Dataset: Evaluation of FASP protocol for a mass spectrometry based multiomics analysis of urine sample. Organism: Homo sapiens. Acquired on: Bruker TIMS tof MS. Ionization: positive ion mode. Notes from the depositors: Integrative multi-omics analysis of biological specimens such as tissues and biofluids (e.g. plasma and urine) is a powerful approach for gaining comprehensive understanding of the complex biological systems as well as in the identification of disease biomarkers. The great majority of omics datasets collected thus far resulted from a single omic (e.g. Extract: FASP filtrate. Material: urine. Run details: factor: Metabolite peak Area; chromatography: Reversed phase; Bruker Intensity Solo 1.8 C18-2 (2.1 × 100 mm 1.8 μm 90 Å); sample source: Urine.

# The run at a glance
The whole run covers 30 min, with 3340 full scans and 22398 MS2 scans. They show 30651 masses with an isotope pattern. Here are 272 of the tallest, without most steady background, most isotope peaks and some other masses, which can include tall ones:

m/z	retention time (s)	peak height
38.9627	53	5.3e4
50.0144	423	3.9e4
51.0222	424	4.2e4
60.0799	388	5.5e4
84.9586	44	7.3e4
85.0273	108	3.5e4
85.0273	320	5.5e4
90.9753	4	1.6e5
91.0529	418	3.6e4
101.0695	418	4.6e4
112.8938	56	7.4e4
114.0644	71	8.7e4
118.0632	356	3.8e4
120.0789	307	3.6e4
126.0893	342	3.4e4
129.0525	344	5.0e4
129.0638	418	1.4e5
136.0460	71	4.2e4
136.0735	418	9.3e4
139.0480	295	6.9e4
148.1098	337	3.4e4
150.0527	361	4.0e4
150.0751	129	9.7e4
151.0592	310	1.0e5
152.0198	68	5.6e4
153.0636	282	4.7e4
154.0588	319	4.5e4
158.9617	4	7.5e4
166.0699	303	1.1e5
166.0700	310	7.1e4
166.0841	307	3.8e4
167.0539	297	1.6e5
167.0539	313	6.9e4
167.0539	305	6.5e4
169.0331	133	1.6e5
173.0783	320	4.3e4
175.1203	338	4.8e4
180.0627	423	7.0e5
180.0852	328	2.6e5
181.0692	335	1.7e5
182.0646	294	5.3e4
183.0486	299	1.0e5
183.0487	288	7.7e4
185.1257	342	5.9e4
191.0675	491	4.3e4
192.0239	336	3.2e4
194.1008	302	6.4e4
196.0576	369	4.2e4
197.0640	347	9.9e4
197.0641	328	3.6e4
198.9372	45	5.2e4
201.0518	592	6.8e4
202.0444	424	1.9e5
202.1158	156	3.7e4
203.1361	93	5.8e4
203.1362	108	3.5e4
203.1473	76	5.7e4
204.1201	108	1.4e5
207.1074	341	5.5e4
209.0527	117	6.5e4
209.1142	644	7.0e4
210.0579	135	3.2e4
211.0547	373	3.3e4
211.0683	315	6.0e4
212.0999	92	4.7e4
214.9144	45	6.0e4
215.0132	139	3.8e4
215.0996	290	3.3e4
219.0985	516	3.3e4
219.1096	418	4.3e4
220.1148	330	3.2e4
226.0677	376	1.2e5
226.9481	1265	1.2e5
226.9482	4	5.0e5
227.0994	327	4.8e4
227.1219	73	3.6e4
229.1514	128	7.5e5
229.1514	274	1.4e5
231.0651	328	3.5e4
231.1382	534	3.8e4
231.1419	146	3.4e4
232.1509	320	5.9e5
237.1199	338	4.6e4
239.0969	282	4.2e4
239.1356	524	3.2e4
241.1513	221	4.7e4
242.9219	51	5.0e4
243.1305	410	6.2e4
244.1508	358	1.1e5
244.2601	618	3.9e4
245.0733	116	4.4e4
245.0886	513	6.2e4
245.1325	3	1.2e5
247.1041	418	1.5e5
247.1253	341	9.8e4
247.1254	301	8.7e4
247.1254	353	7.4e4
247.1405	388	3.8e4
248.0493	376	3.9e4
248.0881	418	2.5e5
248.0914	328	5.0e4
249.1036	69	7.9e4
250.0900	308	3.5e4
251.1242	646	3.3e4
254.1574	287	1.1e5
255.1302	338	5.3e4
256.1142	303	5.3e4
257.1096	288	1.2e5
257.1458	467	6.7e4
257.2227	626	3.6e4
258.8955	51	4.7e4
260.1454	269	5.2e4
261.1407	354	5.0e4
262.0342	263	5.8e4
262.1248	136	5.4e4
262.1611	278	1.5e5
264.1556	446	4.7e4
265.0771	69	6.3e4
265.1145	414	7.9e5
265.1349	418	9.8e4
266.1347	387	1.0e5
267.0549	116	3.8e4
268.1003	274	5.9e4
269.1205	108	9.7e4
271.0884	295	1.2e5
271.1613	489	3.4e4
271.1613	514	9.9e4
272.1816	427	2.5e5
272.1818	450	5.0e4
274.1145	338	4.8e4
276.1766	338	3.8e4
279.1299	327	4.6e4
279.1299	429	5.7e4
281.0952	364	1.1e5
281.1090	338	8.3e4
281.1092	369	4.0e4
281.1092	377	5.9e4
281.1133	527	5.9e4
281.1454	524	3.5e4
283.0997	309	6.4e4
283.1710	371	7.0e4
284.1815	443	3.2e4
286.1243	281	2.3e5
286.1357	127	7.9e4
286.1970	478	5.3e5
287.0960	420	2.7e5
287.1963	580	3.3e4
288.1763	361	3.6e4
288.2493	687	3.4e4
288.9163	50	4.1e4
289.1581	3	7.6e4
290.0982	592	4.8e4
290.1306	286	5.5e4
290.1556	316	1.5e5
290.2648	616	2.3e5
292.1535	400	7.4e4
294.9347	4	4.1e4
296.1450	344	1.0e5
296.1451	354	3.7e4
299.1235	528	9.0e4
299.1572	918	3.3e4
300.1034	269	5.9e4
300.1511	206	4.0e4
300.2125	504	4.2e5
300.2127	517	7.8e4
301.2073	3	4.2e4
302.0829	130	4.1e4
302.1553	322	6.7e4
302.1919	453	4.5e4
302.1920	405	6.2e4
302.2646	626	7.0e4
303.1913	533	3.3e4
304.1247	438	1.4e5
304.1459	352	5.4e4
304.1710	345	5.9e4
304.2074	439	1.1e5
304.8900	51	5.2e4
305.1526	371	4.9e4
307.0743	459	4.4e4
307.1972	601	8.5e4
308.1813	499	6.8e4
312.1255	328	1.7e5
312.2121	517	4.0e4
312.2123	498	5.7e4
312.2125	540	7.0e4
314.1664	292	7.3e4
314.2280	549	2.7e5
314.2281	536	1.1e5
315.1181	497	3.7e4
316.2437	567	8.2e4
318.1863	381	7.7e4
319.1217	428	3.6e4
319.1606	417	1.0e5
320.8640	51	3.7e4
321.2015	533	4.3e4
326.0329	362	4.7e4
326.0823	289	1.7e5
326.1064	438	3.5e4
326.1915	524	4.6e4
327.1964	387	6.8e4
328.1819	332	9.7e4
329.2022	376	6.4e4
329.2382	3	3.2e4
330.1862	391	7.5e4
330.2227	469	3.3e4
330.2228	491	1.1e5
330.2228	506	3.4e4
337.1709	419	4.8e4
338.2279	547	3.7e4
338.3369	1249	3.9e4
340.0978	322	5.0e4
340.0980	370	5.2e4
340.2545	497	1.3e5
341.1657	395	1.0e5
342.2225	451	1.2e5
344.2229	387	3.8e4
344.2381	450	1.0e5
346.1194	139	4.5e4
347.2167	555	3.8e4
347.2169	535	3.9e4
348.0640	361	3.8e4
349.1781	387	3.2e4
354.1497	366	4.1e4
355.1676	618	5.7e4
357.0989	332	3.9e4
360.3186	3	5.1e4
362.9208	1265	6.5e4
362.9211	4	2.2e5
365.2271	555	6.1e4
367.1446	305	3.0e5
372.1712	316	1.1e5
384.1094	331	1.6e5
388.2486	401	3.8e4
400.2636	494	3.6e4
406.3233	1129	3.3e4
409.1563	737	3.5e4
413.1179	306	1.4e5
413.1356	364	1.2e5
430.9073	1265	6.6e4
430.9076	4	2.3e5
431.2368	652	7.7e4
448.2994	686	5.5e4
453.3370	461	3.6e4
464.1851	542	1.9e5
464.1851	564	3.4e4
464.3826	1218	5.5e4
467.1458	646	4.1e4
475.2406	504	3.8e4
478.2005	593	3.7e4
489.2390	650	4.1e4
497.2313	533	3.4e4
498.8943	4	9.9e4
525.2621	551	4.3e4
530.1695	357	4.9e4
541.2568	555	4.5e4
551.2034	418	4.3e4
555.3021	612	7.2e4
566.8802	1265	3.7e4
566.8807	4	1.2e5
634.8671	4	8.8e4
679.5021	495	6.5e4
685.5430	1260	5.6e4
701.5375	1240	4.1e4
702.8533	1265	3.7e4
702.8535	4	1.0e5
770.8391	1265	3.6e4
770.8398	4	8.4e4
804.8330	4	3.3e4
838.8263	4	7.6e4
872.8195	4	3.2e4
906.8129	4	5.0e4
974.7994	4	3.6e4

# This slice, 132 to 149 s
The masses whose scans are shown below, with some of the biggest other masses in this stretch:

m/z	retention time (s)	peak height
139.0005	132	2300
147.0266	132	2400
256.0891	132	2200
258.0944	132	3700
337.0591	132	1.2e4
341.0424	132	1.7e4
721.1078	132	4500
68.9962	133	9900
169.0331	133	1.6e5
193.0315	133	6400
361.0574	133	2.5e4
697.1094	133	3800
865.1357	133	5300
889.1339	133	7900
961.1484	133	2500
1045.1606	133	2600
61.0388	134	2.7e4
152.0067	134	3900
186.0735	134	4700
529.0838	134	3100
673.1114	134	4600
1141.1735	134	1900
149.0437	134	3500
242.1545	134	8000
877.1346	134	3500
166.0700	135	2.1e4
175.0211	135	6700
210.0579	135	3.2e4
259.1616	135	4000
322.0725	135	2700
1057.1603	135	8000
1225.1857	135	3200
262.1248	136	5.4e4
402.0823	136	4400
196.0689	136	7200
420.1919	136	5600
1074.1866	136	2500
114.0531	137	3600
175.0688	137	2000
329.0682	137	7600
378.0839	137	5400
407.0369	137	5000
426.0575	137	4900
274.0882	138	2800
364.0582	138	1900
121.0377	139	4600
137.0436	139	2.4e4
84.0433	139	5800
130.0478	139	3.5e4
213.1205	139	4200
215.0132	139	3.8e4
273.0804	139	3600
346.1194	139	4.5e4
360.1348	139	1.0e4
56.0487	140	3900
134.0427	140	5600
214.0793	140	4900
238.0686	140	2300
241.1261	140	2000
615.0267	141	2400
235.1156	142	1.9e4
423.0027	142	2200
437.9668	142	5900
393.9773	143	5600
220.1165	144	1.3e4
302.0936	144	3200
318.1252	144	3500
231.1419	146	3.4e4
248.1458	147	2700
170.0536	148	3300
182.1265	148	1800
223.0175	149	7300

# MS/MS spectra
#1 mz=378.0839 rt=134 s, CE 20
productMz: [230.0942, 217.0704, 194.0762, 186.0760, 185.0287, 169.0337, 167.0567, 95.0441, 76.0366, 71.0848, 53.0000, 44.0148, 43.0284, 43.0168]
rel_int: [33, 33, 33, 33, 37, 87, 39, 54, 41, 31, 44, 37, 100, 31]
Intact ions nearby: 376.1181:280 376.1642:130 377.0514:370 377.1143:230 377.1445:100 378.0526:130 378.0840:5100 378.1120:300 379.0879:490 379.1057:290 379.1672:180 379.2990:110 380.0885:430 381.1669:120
Best ion formula, uncertain: C12H12N9O6+. Another ion of the same compound would help confirm this.
Peak assignments: 169.0337 C5H5N4O3+ | 44.0148 CH2NO+ | 43.0168 C2H3O+

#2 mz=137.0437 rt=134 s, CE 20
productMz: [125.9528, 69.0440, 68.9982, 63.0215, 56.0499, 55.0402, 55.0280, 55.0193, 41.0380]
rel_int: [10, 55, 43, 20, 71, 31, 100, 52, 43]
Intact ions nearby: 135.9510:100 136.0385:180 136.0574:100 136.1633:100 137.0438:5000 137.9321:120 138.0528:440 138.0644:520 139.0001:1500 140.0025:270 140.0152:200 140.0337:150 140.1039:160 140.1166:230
C5H5N4O+; most likely C5H4N4O as [M+H]+. No structure assigned. This scan alone may not settle the call.
Peak assignments: 69.0440 C3H5N2+ (C2N2O lost) | 55.0280 C2H3N2+ (C3H2N2O lost) | 55.0193 C3H3O+ (C2H2N4 lost) | 41.0380 C3H5+ (C2N4O lost)
Candidates for C5H4N4O [M+H]+, with the chance of each: Allopurinol, Oc1ncnc2n[nH]cc12 0.36 | 8H-purin-2-ol, Oc1ncc2c(n1)=NCN=2 0.06 | 2-Hydroxypurine, O=c1ncc2[nH]cnc2[nH]1 0.03 | not listed 0.55

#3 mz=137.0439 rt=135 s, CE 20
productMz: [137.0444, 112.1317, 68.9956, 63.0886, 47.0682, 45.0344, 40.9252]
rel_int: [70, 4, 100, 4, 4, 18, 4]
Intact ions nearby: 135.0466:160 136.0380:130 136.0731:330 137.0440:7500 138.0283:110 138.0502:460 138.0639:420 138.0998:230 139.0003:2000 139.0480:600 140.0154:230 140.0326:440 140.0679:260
Best ion formula, uncertain: C5H5N4O+. This scan alone may not settle the call. Much of the strong signal is not assigned to this ion.

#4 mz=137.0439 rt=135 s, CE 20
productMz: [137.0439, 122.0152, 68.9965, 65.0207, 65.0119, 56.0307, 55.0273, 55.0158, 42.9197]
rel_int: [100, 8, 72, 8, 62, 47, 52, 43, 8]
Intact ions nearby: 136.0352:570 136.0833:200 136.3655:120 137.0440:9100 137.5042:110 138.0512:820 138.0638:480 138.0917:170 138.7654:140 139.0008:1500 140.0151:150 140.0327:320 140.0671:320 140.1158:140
Best ion formula, uncertain: C4H9O5+.

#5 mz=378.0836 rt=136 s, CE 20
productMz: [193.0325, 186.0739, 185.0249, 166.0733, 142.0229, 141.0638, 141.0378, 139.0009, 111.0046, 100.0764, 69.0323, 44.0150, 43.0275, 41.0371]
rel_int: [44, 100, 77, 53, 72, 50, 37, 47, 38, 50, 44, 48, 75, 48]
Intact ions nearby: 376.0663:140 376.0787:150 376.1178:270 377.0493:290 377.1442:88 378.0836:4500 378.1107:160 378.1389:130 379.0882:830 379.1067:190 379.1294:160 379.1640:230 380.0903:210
Best ion formula, uncertain: C12H12N9O6+. Another ion of the same compound would help confirm this.
Peak assignments: 142.0229 C4H4N3O3+ | 69.0323 C4H5O+ | 41.0371 C3H5+

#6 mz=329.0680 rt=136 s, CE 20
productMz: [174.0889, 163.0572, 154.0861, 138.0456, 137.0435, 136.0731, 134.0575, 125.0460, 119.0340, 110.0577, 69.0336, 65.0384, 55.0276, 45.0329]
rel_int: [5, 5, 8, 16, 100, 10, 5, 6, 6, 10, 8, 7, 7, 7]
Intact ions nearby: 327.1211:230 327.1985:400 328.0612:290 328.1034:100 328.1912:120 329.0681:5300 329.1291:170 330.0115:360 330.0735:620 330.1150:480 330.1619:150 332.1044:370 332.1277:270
Fragments with one fitting formula: 55.0276 C2H3N2+, 45.0329 C2H5O+. Candidate ion formulas, none certain: C15H13N4O3S+ 0.14.

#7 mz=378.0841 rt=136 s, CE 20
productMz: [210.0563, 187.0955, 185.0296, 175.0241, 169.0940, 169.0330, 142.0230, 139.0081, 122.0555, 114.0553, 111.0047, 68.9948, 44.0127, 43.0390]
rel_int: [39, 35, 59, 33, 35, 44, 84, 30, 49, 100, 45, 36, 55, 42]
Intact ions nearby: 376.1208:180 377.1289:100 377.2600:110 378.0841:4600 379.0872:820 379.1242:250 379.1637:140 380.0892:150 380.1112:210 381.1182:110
Ion formula C12H12N9O6+; adduct and structure open. Another ion of the same compound would help confirm this.
Peak assignments: 142.0230 C4H4N3O3+ | 114.0553 C5H8NO2+ | 44.0127 CH2NO+

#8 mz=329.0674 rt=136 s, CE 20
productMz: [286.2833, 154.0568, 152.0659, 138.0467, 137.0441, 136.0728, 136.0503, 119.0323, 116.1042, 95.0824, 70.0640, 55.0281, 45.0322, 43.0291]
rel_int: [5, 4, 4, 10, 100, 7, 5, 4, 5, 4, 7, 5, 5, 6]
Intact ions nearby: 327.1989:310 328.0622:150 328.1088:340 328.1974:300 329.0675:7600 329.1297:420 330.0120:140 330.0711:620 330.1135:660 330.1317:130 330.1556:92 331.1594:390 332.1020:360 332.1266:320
Fragments with one fitting formula: 70.0640 C4H8N+, 55.0281 C2H3N2+. Candidate ion formulas, none certain: C9H14N4NaO8+ 0.21.

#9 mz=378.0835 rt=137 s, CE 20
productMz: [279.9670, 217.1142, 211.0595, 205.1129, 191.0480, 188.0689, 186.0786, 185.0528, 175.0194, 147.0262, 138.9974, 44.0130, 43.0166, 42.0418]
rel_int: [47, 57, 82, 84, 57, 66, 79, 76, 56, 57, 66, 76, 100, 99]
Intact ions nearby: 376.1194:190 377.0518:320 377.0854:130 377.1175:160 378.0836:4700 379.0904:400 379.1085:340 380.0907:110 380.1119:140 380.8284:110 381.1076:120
Best ion formula, uncertain: C12H12N9O6+. Another ion of the same compound would help confirm this.
Peak assignments: 44.0130 CH2NO+ | 43.0166 C2H3O+

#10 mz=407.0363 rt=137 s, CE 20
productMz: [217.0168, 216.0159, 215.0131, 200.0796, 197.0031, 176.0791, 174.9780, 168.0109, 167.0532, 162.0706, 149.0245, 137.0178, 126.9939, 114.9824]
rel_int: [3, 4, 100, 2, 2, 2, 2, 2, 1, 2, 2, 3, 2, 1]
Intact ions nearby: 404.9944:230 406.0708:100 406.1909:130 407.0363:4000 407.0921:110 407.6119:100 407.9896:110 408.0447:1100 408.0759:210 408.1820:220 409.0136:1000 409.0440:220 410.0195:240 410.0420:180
[2M+Na]+ of C6H8O7; a weak lead is Citric acid, O=C(O)CC(O)(CC(=O)O)C(=O)O or something close to it. Class: Carboxylic acids and derivatives. Another ion of the same compound would help confirm this.
Peak assignments: 215.0131 C6H8NaO7+ (C6H8O7 lost)

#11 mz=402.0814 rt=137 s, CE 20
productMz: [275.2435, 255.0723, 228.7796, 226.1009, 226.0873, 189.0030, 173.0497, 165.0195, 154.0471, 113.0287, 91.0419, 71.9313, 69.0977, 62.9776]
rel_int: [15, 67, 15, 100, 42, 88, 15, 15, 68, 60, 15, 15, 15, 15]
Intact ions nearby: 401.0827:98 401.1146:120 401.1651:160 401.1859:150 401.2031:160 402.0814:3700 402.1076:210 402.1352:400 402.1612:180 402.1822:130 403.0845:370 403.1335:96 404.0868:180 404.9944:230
Elutes with scan 10, and the two masses fit one molecule, C6H8O7, as [2M+Na]+ there and [2M+NH4]+ here. [2M+NH4]+ of C6H8O7; a weak lead is Citric acid, O=C(O)CC(O)(CC(=O)O)C(=O)O or something close to it. Another ion of the same compound would help confirm this.
Peak assignments: 189.0030 C6H5O7+

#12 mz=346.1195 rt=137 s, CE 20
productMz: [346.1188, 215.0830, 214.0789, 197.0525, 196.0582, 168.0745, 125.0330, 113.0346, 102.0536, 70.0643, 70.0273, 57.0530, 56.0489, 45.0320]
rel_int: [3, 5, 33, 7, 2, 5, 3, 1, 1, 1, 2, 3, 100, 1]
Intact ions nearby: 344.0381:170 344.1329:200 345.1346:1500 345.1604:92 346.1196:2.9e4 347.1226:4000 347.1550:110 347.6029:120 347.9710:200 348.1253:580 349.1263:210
Tentatively 3-(3-amino-3-carboxypropyl)uridine, NC(CCn1c(=O)ccn(C2OC(CO)C(O)C2O)c1=O)C(=O)O (C13H19N3O8, [M+H]+). Class: Pyrimidine nucleosides.
Peak assignments: 346.1188 C13H20N3O8+ (precursor) | 168.0745 C7H10N3O2+ (C6H10O6 lost) | 56.0489 C3H6N+
Candidates for C13H19N3O8 [M+H]+, with the chance of each: 3-(3-amino-3-carboxypropyl)uridine, NC(CCn1c(=O)ccn(C2OC(CO)C(O)C2O)c1=O)C(=O)O 0.68 | NC(CC(=O)O)Cn1c(=O)ccn(C2OC(CO)C(O)C2O)c1=O 0.03 | not listed 0.29

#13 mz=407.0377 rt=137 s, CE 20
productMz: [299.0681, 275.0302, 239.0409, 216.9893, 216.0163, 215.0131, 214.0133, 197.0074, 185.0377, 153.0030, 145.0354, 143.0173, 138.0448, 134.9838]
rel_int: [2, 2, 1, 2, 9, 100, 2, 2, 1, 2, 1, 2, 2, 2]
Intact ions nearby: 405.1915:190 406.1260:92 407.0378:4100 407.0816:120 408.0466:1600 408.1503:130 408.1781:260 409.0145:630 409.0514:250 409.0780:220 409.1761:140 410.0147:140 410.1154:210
[2M+Na]+ of C6H8O7; a weak lead is Citric acid, O=C(O)CC(O)(CC(=O)O)C(=O)O or something close to it. Class: Carboxylic acids and derivatives. Another ion of the same compound would help confirm this.
Peak assignments: 215.0131 C6H8NaO7+ (C6H8O7 lost)

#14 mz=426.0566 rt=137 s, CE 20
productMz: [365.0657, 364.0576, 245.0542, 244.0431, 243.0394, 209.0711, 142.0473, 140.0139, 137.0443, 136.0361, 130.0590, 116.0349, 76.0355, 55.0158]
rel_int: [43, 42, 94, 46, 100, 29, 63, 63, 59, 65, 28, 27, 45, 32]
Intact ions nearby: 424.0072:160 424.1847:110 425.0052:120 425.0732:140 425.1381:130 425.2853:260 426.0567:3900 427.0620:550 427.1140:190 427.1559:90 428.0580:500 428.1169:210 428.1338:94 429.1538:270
Fragments with one fitting formula: 55.0158 C3H3O+. Candidate ion formulas, none certain: C16H16N3O9S+ 0.30.

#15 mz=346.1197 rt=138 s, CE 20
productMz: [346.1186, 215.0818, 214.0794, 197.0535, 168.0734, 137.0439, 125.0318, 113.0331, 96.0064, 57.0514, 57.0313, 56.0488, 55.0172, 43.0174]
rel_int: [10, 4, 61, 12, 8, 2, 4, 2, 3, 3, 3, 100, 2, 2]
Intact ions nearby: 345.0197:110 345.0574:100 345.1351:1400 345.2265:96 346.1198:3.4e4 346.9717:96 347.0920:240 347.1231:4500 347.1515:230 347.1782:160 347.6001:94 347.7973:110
Tentatively 3-(3-amino-3-carboxypropyl)uridine, NC(CCn1c(=O)ccn(C2OC(CO)C(O)C2O)c1=O)C(=O)O (C13H19N3O8, [M+H]+). Class: Pyrimidine nucleosides.
Peak assignments: 346.1186 C13H20N3O8+ (precursor) | 214.0794 C8H12N3O4+ (C5H8O4 lost) | 197.0535 C8H9N2O4+ (C5H11NO4 lost) | 56.0488 C3H6N+
Candidates for C13H19N3O8 [M+H]+, with the chance of each: 3-(3-amino-3-carboxypropyl)uridine, NC(CCn1c(=O)ccn(C2OC(CO)C(O)C2O)c1=O)C(=O)O 0.68 | NC(CC(=O)O)Cn1c(=O)ccn(C2OC(CO)C(O)C2O)c1=O 0.03 | not listed 0.29

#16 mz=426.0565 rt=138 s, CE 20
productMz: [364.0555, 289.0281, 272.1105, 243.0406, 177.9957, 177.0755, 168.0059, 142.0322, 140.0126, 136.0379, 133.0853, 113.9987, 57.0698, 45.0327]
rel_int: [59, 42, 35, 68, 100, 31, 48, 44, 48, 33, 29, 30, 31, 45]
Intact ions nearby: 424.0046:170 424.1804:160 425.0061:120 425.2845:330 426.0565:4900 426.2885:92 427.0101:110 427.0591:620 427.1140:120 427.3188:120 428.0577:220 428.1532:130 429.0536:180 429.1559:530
Fragments with one fitting formula: 57.0698 C4H9+, 45.0327 C2H5O+.

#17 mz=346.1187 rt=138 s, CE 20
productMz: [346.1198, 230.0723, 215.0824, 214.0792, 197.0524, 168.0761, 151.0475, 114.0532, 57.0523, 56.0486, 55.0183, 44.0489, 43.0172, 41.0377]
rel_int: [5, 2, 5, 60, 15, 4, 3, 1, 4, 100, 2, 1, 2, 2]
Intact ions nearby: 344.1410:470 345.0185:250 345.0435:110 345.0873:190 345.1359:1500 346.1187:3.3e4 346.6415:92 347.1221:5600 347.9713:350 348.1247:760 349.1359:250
Tentatively 3-(3-amino-3-carboxypropyl)uridine, NC(CCn1c(=O)ccn(C2OC(CO)C(O)C2O)c1=O)C(=O)O (C13H19N3O8, [M+H]+). Class: Pyrimidine nucleosides.
Peak assignments: 346.1198 C13H20N3O8+ (precursor) | 214.0792 C8H12N3O4+ (C5H8O4 lost) | 168.0761 C7H10N3O2+ (C6H10O6 lost) | 56.0486 C3H6N+
Candidates for C13H19N3O8 [M+H]+, with the chance of each: 3-(3-amino-3-carboxypropyl)uridine, NC(CCn1c(=O)ccn(C2OC(CO)C(O)C2O)c1=O)C(=O)O 0.68 | NC(CC(=O)O)Cn1c(=O)ccn(C2OC(CO)C(O)C2O)c1=O 0.03 | not listed 0.29

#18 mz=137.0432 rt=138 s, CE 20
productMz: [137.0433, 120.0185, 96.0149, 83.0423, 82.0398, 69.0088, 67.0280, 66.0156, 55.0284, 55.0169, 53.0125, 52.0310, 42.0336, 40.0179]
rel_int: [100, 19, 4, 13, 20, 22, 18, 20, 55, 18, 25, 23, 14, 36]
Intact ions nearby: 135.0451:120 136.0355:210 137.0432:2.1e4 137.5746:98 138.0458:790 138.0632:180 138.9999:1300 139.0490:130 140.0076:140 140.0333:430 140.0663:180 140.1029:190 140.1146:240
Fragments with one fitting formula: 69.0088 C2HN2O+, 67.0280 C3H3N2+, 55.0284 C2H3N2+, 53.0125 C2HN2+, 42.0336 C2H4N+, 40.0179 C2H2N+.

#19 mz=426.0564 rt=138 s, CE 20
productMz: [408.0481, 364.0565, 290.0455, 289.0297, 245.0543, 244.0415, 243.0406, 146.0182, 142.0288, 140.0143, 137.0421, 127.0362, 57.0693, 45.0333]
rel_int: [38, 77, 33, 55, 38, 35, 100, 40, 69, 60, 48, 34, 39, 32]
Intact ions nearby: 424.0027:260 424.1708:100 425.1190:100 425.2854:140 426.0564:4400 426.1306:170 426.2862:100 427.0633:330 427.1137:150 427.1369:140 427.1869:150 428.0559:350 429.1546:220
Mass differences fit H2O to 408.0481. Fragments with one fitting formula: 57.0693 C4H9+, 45.0333 C2H5O+. Candidate ion formulas, none certain: C16H16N3O9S+ 0.25.

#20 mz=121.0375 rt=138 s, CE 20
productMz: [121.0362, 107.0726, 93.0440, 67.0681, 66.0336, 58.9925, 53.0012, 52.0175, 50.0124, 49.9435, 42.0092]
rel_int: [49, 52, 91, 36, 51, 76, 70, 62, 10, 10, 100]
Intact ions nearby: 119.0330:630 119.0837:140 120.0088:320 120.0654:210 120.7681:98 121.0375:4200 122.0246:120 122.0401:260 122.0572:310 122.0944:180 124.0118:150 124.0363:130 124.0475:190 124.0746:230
Best ion formula, uncertain: C6H5N2O+. This scan alone may not settle the call.
Peak assignments: 93.0440 C5H5N2+ (CO lost) | 66.0336 C4H4N+ (C2HNO lost) | 53.0012 C3HO+ (C3H4N2 lost) | 52.0175 C3H2N+ (C3H3NO lost)

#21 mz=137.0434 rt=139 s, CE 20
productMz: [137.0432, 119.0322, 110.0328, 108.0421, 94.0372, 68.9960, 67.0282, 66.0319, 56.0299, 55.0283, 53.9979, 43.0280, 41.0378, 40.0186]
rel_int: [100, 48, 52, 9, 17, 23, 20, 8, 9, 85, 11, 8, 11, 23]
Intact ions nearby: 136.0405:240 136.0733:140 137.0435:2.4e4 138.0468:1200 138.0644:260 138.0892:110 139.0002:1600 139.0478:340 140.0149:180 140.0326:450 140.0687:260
Mass differences fit H2O to 119.0322, HCN to 110.0328, HNCO to 94.0372. Fragments with one fitting formula: 67.0282 C3H3N2+, 55.0283 C2H3N2+, 40.0186 C2H2N+.

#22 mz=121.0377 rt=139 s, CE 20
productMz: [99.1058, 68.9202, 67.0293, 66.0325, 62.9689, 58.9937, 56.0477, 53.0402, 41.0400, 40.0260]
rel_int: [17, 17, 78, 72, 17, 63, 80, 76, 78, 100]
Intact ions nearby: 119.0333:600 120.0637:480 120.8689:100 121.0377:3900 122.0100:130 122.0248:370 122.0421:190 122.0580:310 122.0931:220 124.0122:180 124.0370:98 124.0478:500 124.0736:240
Best ion formula, uncertain: C6H5N2O+. This scan alone may not settle the call. Much of the strong signal is not assigned to this ion.

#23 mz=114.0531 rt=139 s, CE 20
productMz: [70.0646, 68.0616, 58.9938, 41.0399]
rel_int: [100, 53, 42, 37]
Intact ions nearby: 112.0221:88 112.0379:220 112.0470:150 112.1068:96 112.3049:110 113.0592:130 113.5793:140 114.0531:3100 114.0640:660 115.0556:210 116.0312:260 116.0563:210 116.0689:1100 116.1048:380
Best ion formula, uncertain: C5H8NO2+.
Peak assignments: 70.0646 C4H8N+ (CO2 lost) | 41.0399 C3H5+ (C2H3NO2 lost)
Candidates for C5H7NO2 [M+H]+, with the chance of each: 3,4-Dihydro-2H-pyrrole-5-carboxylic acid, O=C(O)C1=NCCC1 0.32 | not listed 0.68

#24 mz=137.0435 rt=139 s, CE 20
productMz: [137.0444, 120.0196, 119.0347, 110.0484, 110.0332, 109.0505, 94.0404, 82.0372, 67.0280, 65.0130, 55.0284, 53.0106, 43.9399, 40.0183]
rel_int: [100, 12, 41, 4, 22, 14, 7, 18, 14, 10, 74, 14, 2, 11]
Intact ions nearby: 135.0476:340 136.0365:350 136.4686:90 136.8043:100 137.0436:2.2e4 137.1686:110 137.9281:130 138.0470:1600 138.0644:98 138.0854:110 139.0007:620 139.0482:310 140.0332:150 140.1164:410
C5H5N4O+; most likely C5H4N4O as [M+H]+. No structure assigned.
Peak assignments: 137.0444 C5H5N4O+ (precursor) | 119.0347 C5H3N4+ (H2O lost) | 110.0332 C4H4N3O+ (HCN lost) | 109.0505 C4H5N4+ (CO lost) | 94.0404 C4H4N3+ (HNCO lost) | 67.0280 C3H3N2+ (C2H2N2O lost) | 65.0130 C3HN2+ (C2H4N2O lost) | 55.0284 C2H3N2+ (C3H2N2O lost) | 40.0183 C2H2N+ (C3H3N3O lost)
Candidates for C5H4N4O [M+H]+, with the chance of each: Allopurinol, Oc1ncnc2n[nH]cc12 0.23 | Hypoxanthine, Oc1ncnc2nc[nH]c12 0.08 | not listed 0.69

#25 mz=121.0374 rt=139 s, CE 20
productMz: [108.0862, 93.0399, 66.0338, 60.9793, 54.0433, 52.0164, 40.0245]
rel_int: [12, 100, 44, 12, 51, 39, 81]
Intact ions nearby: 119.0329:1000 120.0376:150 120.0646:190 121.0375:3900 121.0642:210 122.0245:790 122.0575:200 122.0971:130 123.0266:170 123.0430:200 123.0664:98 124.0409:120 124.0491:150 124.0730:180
Ion formula C6H5N2O+; adduct and structure open. This scan alone may not settle the call.

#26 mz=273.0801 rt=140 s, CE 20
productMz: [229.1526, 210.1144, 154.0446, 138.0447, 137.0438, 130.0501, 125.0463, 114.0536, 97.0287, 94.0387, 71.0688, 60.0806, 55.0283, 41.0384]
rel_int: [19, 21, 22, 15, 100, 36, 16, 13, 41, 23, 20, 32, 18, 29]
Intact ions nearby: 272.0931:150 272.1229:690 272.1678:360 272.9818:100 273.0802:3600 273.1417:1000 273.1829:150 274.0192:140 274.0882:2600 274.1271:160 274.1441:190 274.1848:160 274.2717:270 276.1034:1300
Comes out with scan 2, and the two masses fit one molecule, C5H4N4O, as [M+H]+ there and [2M+H]+ here. Without that clue: Possibly a dimer of the ion at 137.0438. Fragments with one fitting formula: 60.0806 C3H10N+, 55.0283 C2H3N2+, 41.0384 C3H5+. Candidate ion formulas, none certain: C9H13N4O6+ 0.34.

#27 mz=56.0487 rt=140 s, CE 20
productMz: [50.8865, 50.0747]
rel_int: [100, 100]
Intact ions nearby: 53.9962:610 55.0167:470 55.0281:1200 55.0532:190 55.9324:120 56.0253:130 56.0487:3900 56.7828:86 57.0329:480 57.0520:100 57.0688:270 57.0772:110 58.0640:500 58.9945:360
Ion formula C3H6N+; adduct and structure open. Possibly formed in the source. Much of the strong signal is not assigned to this ion.

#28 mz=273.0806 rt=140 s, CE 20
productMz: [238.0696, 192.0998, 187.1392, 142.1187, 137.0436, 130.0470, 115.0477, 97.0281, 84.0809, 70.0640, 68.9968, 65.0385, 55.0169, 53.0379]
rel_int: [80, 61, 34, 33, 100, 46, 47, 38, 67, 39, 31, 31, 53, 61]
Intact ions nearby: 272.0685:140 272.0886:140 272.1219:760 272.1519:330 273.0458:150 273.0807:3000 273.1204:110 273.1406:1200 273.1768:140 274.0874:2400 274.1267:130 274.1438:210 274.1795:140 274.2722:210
Appears at about the same time as scan 2, and the two masses fit one molecule, C5H4N4O, as [M+H]+ there and [2M+H]+ here. From this scan alone: Possibly a dimer of the ion at 137.0436. Fragments with one fitting formula: 115.0477 C4H7N2O2+, 70.0640 C4H8N+, 55.0169 C3H3O+. Possible markers: 70.0640 (proline immonium). Candidate ion formulas, none certain: C9H13N4O6+ 0.30.

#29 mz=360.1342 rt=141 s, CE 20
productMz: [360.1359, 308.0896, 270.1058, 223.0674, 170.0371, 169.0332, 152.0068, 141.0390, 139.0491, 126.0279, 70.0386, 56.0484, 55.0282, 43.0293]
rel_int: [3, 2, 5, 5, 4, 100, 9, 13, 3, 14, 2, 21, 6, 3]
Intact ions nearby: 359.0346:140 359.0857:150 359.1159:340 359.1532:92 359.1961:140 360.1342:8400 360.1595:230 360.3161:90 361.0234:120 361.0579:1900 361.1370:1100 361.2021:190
Fragments with one fitting formula: 56.0484 C3H6N+, 55.0282 C2H3N2+. Candidate ion formulas, none certain: C14H22N3O8+ 0.22.

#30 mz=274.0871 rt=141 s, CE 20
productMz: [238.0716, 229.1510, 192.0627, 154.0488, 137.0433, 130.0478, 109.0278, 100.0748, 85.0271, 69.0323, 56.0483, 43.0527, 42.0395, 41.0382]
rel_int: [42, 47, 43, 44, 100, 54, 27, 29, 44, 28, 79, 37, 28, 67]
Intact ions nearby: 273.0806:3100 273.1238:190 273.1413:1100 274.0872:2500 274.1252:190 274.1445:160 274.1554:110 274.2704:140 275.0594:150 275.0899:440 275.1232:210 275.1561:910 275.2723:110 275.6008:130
Best ion formula, uncertain: C11H16NO7+. This scan alone may not settle the call.
Peak assignments: 238.0716 C11H12NO5+ (2 H2O lost) | 192.0627 C10H10NO3+ | 154.0488 C7H8NO3+ (C4H8O4 lost) | 137.0433 C4H9O5+ (C7H7NO2 lost) | 130.0478 C5H8NO3+ (C6H8O4 lost) | 109.0278 C6H5O2+ (C5H11NO5 lost) | 100.0748 C5H10NO+ (C6H6O6 lost) | 85.0271 C4H5O2+ (C7H11NO5 lost) | 69.0323 C4H5O+ | 56.0483 C3H6N+ | 43.0527 C3H7+ | 41.0382 C3H5+

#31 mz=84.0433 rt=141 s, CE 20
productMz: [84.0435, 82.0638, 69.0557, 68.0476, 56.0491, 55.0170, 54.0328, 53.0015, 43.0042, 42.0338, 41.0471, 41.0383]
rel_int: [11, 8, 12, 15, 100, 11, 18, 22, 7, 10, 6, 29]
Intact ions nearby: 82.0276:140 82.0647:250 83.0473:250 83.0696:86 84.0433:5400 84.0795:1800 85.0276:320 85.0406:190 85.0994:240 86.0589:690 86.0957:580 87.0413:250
Ion formula C4H6NO+; adduct and structure open.
Peak assignments: 84.0435 C4H6NO+ (precursor) | 56.0491 C3H6N+ (CO lost) | 55.0170 C3H3O+ (CH3N lost) | 54.0328 C3H4N+ (CH2O lost) | 53.0015 C3HO+ (CH5N lost) | 42.0338 C2H4N+ (C2H2O lost) | 41.0383 C3H5+ (HNCO lost)

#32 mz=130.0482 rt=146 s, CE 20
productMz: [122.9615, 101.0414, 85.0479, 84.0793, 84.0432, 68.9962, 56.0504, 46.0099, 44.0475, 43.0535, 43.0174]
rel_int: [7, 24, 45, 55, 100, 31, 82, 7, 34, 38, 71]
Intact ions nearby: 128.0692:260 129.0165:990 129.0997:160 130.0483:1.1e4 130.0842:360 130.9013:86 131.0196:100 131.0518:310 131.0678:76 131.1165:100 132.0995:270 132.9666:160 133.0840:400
C5H8NO3+; most likely C5H7NO3 as [M+H]+. No structure assigned.
Peak assignments: 84.0432 C4H6NO+ (CH2O2 lost) | 68.9962 C3HO2+ (C2H7NO lost) | 56.0504 C3H6N+ (C2H2O3 lost) | 44.0475 C2H6N+ (C3H2O3 lost) | 43.0535 C3H7+ (C2HNO3 lost) | 43.0174 C2H3O+ (C3H5NO2 lost)
Candidates for C5H7NO3 [M+H]+, with the chance of each: Pyroglutamic acid, O=C1CCC(C(=O)O)N1 0.18 | beta-Ethynylserine, C#CC(O)C(N)C(=O)O 0.03 | not listed 0.79

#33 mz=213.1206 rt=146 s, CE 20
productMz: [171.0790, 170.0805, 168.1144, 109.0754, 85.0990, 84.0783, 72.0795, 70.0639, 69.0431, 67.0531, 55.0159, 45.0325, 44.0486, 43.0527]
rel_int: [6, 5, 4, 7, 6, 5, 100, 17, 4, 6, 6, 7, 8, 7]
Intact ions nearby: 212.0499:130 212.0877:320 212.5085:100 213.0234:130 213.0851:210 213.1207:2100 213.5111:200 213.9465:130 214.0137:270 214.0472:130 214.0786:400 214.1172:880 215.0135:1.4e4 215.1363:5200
C10H17N2O3+; most likely C10H16N2O3 as [M+H]+. No structure assigned.
Peak assignments: 170.0805 C8H12NO3+ (C2H5N lost) | 109.0754 C6H9N2+ (C4H8O3 lost) | 85.0990 C6H13+ (C4H4N2O3 lost) | 72.0795 C4H10N+ (C6H7NO3 lost) | 70.0639 C4H8N+ (C6H9NO3 lost) | 67.0531 C5H7+ (C5H10N2O3 lost) | 55.0159 C3H3O+ (C7H14N2O2 lost) | 45.0325 C2H5O+ (C8H12N2O2 lost) | 44.0486 C2H6N+ (C8H11NO3 lost) | 43.0527 C3H7+ (C7H10N2O3 lost)

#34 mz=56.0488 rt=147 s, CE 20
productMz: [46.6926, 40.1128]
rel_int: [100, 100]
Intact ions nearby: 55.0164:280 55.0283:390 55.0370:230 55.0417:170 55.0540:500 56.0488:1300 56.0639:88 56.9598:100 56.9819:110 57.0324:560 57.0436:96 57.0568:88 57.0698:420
Ion formula C3H6N+; adduct and structure open. Possibly formed in the source. Much of the strong signal is not assigned to this ion.

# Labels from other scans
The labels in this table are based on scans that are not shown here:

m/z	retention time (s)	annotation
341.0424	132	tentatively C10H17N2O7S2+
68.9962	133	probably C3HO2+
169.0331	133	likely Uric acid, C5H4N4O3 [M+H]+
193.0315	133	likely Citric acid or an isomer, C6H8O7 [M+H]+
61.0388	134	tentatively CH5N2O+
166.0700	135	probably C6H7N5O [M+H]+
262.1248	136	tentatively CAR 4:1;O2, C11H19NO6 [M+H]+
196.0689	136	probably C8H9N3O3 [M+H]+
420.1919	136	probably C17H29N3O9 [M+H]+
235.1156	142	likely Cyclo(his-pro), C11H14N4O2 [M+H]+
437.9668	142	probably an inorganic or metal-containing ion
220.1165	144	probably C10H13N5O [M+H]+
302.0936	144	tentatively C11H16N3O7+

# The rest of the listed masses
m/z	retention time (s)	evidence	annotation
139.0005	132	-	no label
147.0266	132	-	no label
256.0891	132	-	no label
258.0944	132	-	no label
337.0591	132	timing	probably [2M+H]+ of the molecule that gives 169.0331 (likely Uric acid)
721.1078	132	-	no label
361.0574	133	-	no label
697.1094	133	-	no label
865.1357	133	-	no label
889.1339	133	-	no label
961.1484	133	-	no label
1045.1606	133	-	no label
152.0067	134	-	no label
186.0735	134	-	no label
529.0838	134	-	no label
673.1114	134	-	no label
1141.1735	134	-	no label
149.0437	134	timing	probably [M+H-NH3]+ of the molecule that gives 166.0700 (C6H7N5O)
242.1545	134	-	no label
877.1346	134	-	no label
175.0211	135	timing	probably [M+H-H2O]+ of the molecule that gives 407.0369 (tentatively Citric acid or an isomer)
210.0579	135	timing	probably [M+NH4]+ of the molecule that gives 193.0315 (likely Citric acid or an isomer)
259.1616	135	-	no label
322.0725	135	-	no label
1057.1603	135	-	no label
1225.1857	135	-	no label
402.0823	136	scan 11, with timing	probably [2M+NH4]+ of the molecule that gives 407.0369 (tentatively Citric acid or an isomer)
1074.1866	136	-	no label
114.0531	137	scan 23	tentatively C5H8NO2+
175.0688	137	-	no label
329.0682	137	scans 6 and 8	no label
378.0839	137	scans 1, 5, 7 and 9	tentatively C12H12N9O6+
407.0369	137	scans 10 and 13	tentatively Citric acid or an isomer, C6H8O7 [2M+Na]+
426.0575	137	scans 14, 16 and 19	no label
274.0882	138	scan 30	tentatively C11H16NO7+
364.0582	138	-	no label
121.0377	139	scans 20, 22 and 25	tentatively C6H5N2O+
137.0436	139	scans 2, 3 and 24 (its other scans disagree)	probably C5H4N4O [M+H]+
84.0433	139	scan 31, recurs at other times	C4H6NO+ (perhaps background, or a peak's tail)
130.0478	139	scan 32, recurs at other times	probably C5H7NO3 [M+H]+ (perhaps background, or a peak's tail)
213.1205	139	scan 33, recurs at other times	probably C10H16N2O3 [M+H]+ (perhaps background, or a peak's tail)
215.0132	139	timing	probably [M+Na]+ of the molecule that gives 407.0369 (tentatively Citric acid or an isomer)
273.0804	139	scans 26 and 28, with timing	probably [2M+H]+ of the molecule that gives 137.0436 (C5H4N4O)
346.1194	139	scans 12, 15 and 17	tentatively 3-(3-amino-3-carboxypropyl)uridine, C13H19N3O8 [M+H]+
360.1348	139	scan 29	no label
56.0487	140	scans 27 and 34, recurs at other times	probably C3H6N+ (the spectrum may be mixed) (perhaps background, or a peak's tail)
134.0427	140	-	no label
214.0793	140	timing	probably an in-source fragment of the molecule that gives 346.1194 (tentatively 3-(3-amino-3-carboxypropyl)uridine)
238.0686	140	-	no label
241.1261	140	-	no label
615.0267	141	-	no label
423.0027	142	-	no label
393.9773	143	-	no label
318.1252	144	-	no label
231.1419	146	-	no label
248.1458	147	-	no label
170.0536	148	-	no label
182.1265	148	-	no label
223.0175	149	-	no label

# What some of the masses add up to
- At 133 s, 2 masses probably come from one molecule, likely Uric acid (C5H4N4O3): 169.0331 [M+H]+ and 337.0591 [2M+H]+.
- At 133 s, 2 masses probably come from one molecule, likely Citric acid or an isomer (C6H8O7): 193.0315 [M+H]+ and 210.0579 [M+NH4]+.
- At 135 s, 2 masses probably come from one molecule, C6H7N5O: 166.0700 [M+H]+ and 149.0437 [M+H-NH3]+.
- At 137 s, 4 masses probably come from one molecule, tentatively Citric acid or an isomer (C6H8O7): 407.0369 [2M+Na]+, 215.0132 [M+Na]+, 175.0211 [M+H-H2O]+ and 402.0823 [2M+NH4]+.
- At 139 s, 2 masses probably come from one molecule, C5H4N4O: 137.0436 [M+H]+ and 273.0804 [2M+H]+.
- At 139 s, 2 masses probably come from one molecule, tentatively 3-(3-amino-3-carboxypropyl)uridine (C13H19N3O8): 346.1194 [M+H]+ and 214.0793 fragment.